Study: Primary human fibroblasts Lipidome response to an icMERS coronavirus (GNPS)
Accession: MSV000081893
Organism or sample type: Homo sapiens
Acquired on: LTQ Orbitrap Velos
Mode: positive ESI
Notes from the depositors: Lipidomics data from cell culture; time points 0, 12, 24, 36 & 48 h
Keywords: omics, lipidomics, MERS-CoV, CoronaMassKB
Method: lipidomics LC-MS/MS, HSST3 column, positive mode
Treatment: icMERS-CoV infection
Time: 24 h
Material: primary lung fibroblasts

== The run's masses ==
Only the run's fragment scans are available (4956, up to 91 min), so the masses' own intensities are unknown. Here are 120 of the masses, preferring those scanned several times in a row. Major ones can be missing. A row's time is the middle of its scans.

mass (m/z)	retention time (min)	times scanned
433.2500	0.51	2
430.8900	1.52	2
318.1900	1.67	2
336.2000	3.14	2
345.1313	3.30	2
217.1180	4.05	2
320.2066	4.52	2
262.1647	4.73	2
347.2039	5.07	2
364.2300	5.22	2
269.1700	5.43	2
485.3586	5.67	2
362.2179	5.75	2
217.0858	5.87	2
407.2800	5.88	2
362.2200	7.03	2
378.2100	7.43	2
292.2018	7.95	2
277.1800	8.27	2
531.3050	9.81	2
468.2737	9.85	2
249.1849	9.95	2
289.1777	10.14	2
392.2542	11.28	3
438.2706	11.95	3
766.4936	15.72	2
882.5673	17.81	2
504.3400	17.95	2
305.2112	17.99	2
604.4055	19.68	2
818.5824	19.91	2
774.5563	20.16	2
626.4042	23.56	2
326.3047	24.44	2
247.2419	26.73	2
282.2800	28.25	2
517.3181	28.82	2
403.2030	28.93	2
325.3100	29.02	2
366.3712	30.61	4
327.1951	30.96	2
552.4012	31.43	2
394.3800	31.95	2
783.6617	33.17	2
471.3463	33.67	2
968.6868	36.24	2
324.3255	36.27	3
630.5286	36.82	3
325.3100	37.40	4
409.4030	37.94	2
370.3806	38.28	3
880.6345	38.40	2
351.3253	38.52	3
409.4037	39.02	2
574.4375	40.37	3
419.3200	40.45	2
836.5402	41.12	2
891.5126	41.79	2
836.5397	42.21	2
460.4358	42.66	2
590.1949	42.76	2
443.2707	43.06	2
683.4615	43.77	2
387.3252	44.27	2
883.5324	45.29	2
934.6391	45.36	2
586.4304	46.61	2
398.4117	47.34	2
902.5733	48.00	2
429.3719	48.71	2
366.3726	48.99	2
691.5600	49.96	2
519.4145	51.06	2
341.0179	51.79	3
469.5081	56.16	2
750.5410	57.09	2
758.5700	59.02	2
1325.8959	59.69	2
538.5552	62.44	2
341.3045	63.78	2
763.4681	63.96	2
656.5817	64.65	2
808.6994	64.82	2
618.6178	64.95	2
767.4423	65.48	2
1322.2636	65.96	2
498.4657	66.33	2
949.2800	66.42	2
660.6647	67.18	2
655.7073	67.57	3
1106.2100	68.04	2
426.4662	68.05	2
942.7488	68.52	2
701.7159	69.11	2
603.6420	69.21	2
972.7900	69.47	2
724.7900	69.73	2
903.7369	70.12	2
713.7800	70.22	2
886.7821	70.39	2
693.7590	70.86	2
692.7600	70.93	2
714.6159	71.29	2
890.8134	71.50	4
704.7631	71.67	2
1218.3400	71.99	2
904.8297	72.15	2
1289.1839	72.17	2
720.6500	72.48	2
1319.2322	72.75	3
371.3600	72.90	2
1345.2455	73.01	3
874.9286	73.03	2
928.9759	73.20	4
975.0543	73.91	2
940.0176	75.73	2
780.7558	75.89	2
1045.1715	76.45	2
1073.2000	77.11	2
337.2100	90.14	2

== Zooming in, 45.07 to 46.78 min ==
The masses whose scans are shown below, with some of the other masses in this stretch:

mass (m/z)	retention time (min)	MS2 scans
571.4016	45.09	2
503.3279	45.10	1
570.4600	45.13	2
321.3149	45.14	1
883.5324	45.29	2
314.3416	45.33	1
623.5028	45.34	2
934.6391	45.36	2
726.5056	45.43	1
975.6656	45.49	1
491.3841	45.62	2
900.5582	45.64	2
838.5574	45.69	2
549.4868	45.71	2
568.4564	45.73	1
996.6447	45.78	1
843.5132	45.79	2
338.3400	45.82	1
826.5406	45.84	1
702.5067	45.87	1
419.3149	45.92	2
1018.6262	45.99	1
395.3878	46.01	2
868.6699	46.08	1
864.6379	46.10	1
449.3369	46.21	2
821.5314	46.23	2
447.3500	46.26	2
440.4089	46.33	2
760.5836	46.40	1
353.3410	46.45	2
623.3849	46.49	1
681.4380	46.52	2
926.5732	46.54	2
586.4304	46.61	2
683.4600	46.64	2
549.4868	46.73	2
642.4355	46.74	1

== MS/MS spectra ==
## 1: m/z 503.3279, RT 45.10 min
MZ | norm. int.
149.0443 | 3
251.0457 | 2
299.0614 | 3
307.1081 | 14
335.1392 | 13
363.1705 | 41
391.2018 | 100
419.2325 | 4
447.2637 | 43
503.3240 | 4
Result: Tentatively bis(2,4-ditert-butylphenyl) ethyl phosphate, CCOP(=O)(Oc1ccc(C(C)(C)C)cc1C(C)(C)C)Oc1ccc(C(C)(C)C)cc1C(C)(C)C or a related isomer (C30H47O4P, [M+H]+).
Chance of each structure for C30H47O4P [M+H]+: 0.38 bis(2,4-ditert-butylphenyl) ethyl phosphate, CCOP(=O)(Oc1ccc(C(C)(C)C)cc1C(C)(C)C)Oc1ccc(C(C)(C)C)cc1C(C)(C)C; 0.62 none of these
Fragment ions: 503.3240: precursor; 447.2637: C26H40O4P+ (C4H8 lost); 419.2325: C24H36O4P+ (C6H12 lost); 391.2018: C22H32O4P+; 363.1705: C20H28O4P+; 335.1392: C18H24O4P+; 307.1081: C16H20O4P+

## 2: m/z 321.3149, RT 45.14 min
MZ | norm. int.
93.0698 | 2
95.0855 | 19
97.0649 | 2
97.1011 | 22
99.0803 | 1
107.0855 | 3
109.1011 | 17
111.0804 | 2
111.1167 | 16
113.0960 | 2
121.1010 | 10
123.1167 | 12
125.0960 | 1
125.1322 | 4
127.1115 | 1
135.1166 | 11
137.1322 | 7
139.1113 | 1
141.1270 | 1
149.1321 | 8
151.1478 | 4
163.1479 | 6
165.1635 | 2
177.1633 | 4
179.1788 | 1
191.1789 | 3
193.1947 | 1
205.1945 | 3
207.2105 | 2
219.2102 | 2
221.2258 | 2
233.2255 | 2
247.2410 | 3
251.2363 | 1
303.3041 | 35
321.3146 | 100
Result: Ion formula C22H41O+; adduct and structure open.
Fragment ions: 321.3146: precursor; 303.3041: C22H39+ (H2O lost); 247.2410: C18H31+ (C4H10O lost); 233.2255: C17H29+ (C5H12O lost); 221.2258: C16H29+; 219.2102: C16H27+; 207.2105: C15H27+; 205.1945: C15H25+; 193.1947: C14H25+; 191.1789: C14H23+; 177.1633: C13H21+; 165.1635: C12H21+; 163.1479: C12H19+; 151.1478: C11H19+; 149.1321: C11H17+; 137.1322: C10H17+; 135.1166: C10H15+; 127.1115: C8H15O+; 125.1322: C9H17+; 125.0960: C8H13O+; 123.1167: C9H15+; 121.1010: C9H13+; 113.0960: C7H13O+; 111.1167: C8H15+; 111.0804: C7H11O+; 109.1011: C8H13+; 107.0855: C8H11+; 97.1011: C7H13+; 97.0649: C6H9O+; 95.0855: C7H11+; 93.0698: C7H9+

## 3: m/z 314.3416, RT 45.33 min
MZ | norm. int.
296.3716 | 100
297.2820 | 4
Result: Ion formula probably C20H44NO+. This scan alone may not settle the call.

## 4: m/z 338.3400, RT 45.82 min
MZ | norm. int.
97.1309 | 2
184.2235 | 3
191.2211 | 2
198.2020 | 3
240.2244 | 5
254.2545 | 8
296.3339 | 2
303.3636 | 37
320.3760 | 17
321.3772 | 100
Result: Ion formula probably C22H44NO+. This scan alone may not settle the call. Some main peaks are unassigned, so the spectrum may be mixed.

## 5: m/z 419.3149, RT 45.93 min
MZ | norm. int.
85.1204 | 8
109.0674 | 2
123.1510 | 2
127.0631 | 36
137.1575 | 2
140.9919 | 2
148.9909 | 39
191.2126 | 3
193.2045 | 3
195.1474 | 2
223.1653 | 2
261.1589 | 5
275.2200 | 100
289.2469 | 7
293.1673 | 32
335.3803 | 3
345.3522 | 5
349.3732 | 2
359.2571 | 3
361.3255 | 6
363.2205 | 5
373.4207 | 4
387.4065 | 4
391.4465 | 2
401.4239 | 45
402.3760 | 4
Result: Ion formula probably C26H43O4+.

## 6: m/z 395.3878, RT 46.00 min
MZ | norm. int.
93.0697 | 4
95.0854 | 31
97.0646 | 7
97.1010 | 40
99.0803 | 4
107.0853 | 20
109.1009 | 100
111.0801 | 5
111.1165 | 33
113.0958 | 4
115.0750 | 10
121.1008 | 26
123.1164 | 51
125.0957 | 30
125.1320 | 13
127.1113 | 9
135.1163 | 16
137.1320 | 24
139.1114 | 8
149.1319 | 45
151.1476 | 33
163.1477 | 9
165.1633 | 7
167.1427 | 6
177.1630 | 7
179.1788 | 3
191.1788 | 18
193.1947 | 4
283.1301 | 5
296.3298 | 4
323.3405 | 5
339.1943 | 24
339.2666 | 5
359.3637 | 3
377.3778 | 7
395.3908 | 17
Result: Likely formula C26H50O2 ([M+H]+, ion C26H51O2+).
Fragment ions: 395.3908: precursor; 377.3778: C26H49O+ (H2O lost); 193.1947: C14H25+; 191.1788: C14H23+; 177.1630: C13H21+; 167.1427: C11H19O+; 165.1633: C12H21+; 163.1477: C12H19+; 151.1476: C11H19+; 149.1319: C11H17+; 139.1114: C9H15O+; 137.1320: C10H17+; 135.1163: C10H15+; 127.1113: C8H15O+; 125.1320: C9H17+; 125.0957: C8H13O+; 123.1164: C9H15+; 121.1008: C9H13+; 115.0750: C6H11O2+; 111.1165: C8H15+; 111.0801: C7H11O+; 109.1009: C8H13+; 107.0853: C8H11+; 97.1010: C7H13+; 97.0646: C6H9O+; 95.0854: C7H11+

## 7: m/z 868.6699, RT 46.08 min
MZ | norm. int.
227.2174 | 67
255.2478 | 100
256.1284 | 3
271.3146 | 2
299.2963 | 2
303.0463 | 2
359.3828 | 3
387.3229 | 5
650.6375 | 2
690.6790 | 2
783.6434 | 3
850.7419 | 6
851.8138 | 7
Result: Ion formula C46H94NO13+; adduct and structure open. This scan alone may not settle the call. Some main peaks are unassigned, so the spectrum may be mixed.

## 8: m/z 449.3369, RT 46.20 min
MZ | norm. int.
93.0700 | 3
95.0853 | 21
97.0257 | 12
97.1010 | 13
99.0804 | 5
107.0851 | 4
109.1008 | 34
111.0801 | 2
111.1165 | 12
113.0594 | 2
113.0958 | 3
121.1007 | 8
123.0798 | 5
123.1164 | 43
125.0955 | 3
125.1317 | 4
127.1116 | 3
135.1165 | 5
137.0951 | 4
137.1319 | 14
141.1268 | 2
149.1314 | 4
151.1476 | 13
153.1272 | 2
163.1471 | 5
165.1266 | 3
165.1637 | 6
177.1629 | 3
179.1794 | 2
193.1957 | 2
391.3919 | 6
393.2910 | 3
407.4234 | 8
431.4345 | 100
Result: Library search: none. No confident formula. By mass alone: 165.1637 C12H21+, 163.1471 C12H19+, 151.1476 C11H19+, 137.1319 C10H17+, 135.1165 C10H15+, 123.1164 C9H15+, 121.1007 C9H13+, 111.1165 C8H15+, 109.1008 C8H13+, 97.1010 C7H13+, 95.0853 C7H11+.

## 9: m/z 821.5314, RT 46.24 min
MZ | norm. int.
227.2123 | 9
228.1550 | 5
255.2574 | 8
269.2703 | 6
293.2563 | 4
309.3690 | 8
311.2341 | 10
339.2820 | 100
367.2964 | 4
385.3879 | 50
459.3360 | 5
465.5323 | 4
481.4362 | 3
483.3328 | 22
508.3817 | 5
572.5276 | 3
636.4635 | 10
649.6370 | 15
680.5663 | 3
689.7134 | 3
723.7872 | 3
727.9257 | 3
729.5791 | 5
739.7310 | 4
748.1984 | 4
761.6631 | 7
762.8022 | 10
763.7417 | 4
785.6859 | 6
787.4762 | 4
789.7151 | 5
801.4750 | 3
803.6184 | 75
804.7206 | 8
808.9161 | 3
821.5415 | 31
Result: Ion formula probably C46H78O10P+.

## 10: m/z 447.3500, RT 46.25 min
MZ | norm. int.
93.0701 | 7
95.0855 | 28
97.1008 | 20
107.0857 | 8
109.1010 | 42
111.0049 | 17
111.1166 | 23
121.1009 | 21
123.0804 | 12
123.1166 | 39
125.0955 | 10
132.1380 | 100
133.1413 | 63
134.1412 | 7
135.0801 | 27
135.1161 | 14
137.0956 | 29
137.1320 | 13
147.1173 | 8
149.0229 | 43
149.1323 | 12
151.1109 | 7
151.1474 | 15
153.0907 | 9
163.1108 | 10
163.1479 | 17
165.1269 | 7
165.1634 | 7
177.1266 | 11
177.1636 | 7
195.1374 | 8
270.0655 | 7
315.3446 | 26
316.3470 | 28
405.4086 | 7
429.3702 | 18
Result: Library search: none. No confident formula. By mass alone: 165.1634 C12H21+, 163.1479 C12H19+, 151.1474 C11H19+, 149.1323 C11H17+, 147.1173 C11H15+, 137.1320 C10H17+, 135.1161 C10H15+, 132.1380 C7H18NO+, 123.1166 C9H15+, 123.0804 C8H11O+, 121.1009 C9H13+, 111.1166 C8H15+, 109.1010 C8H13+, 107.0857 C8H11+, 97.1008 C7H13+, 95.0855 C7H11+, 93.0701 C7H9+.

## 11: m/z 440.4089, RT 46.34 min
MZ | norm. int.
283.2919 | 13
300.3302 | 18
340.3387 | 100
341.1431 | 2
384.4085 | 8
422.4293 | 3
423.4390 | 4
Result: Ion formula C27H54NO3+; adduct and structure open. This scan alone may not settle the call. Some main peaks are unassigned, so the spectrum may be mixed.

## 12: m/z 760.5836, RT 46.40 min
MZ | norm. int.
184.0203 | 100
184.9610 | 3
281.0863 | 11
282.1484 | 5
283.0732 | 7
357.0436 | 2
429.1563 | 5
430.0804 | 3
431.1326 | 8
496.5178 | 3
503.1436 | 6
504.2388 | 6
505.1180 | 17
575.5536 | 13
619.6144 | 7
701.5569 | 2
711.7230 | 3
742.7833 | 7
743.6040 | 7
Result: Ion formula C42H83NO8P+; adduct and structure open.

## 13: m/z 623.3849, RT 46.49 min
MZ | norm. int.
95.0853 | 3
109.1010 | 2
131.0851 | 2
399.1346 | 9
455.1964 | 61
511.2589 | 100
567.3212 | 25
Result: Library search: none. Ranked ion formulas (unconfirmed): C38H56O5P+, score 0.19. Mass differences fit C4H8 to 567.3212.

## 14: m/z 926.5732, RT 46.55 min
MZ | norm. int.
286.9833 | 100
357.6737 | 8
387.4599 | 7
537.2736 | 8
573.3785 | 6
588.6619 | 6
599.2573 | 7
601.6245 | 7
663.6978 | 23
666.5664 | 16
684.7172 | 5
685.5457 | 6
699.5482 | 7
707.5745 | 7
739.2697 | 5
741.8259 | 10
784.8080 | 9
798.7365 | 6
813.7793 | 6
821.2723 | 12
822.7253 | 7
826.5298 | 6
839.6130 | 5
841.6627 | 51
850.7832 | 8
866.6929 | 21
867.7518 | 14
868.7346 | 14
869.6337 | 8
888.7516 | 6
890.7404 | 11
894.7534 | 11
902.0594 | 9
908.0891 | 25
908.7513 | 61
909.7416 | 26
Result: A weak lead: PI 40:7, C49H81O13P, [M+NH4]+. Some main peaks are unassigned, so the spectrum may be mixed.

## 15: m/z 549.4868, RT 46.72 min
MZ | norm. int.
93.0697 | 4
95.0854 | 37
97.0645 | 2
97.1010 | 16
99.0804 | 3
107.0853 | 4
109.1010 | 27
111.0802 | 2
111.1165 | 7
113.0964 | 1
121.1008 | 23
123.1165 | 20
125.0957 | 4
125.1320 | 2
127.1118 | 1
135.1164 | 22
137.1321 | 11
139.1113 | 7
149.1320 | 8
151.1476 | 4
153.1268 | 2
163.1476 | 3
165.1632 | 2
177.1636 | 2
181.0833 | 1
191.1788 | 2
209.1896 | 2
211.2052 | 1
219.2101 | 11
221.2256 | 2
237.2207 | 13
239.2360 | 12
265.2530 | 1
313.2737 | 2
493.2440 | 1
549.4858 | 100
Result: Likely formula C35H66O5 ([M+H-H2O]+, ion C35H65O4+). Likely class: Glycerolipids.
Fragment ions: 549.4858: precursor; 313.2737: C19H37O3+; 239.2360: C16H31O+; 237.2207: C16H29O+; 221.2256: C16H29+; 219.2101: C16H27+; 209.1896: C14H25O+; 191.1788: C14H23+; 177.1636: C13H21+; 165.1632: C12H21+; 163.1476: C12H19+; 153.1268: C10H17O+; 151.1476: C11H19+; 149.1320: C11H17+; 139.1113: C9H15O+; 137.1321: C10H17+; 135.1164: C10H15+; 125.1320: C9H17+; 125.0957: C8H13O+; 123.1165: C9H15+; 121.1008: C9H13+; 111.1165: C8H15+; 111.0802: C7H11O+; 109.1010: C8H13+; 107.0853: C8H11+; 99.0804: C6H11O+; 97.1010: C7H13+; 97.0645: C6H9O+; 95.0854: C7H11+; 93.0697: C7H9+

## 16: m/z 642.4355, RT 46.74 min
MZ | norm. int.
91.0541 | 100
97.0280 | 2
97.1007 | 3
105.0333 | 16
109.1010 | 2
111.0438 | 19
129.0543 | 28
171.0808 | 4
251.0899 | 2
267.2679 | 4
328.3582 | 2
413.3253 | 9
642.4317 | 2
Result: Likely formula C38H56O7 ([M+NH4]+, ion C38H60NO7+).
Chance of each structure for C38H56O7 [M+NH4]+: 0.06 CCCCCCCCCCCCCCCCCC(=O)OCC(O)C1OC(c2ccccc2)OC2COC(c3ccccc3)OC21; 0.04 CC(C)CCCCCCCCCCCCCCC(=O)OCC(O)C1OC(c2ccccc2)OC2COC(c3ccccc3)OC21; 0.90 none of these
Fragment ions: 642.4317: precursor; 413.3253: C24H45O5+; 267.2679: C18H35O+; 129.0543: C6H9O3+; 111.0438: C6H7O2+; 105.0333: C7H5O+; 91.0541: C7H7+

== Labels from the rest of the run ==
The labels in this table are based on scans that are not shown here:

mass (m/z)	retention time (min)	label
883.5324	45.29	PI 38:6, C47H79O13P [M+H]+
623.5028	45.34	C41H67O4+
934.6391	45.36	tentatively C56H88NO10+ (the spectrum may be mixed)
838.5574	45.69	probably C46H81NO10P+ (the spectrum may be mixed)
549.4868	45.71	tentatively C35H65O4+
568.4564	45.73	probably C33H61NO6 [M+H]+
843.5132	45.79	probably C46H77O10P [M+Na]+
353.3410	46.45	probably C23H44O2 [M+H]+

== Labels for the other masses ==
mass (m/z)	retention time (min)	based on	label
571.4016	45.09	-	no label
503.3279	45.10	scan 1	tentatively bis(2,4-ditert-butylphenyl) ethyl phosphate or an isomer, C30H47O4P [M+H]+, usually a lab contaminant
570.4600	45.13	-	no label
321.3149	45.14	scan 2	C22H41O+
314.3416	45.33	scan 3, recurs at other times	tentatively C20H44NO+ (perhaps background, or a peak's tail)
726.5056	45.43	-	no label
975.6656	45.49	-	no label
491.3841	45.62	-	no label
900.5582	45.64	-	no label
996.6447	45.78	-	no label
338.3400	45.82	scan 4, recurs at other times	tentatively C22H44NO+ (the spectrum may be mixed) (perhaps background, or a peak's tail)
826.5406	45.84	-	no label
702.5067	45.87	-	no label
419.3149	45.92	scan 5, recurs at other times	tentatively C26H43O4+ (perhaps background, or a peak's tail)
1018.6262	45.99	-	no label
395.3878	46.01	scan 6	probably C26H50O2 [M+H]+
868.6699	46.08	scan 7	probably C46H94NO13+ (the spectrum may be mixed)
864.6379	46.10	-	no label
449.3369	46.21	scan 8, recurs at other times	no label (perhaps background, or a peak's tail)
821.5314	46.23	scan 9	tentatively C46H78O10P+
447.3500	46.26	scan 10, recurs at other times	no label (perhaps background, or a peak's tail)
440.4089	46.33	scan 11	probably C27H54NO3+ (the spectrum may be mixed)
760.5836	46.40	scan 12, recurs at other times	probably C42H83NO8P+ (perhaps background, or a peak's tail)
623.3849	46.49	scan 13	no label
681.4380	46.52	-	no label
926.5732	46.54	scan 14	tentatively PI 40:7, C49H81O13P [M+NH4]+ (the spectrum may be mixed)
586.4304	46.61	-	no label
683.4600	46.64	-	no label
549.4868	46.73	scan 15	probably C35H66O5 [M+H-H2O]+
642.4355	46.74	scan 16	probably C38H56O7 [M+NH4]+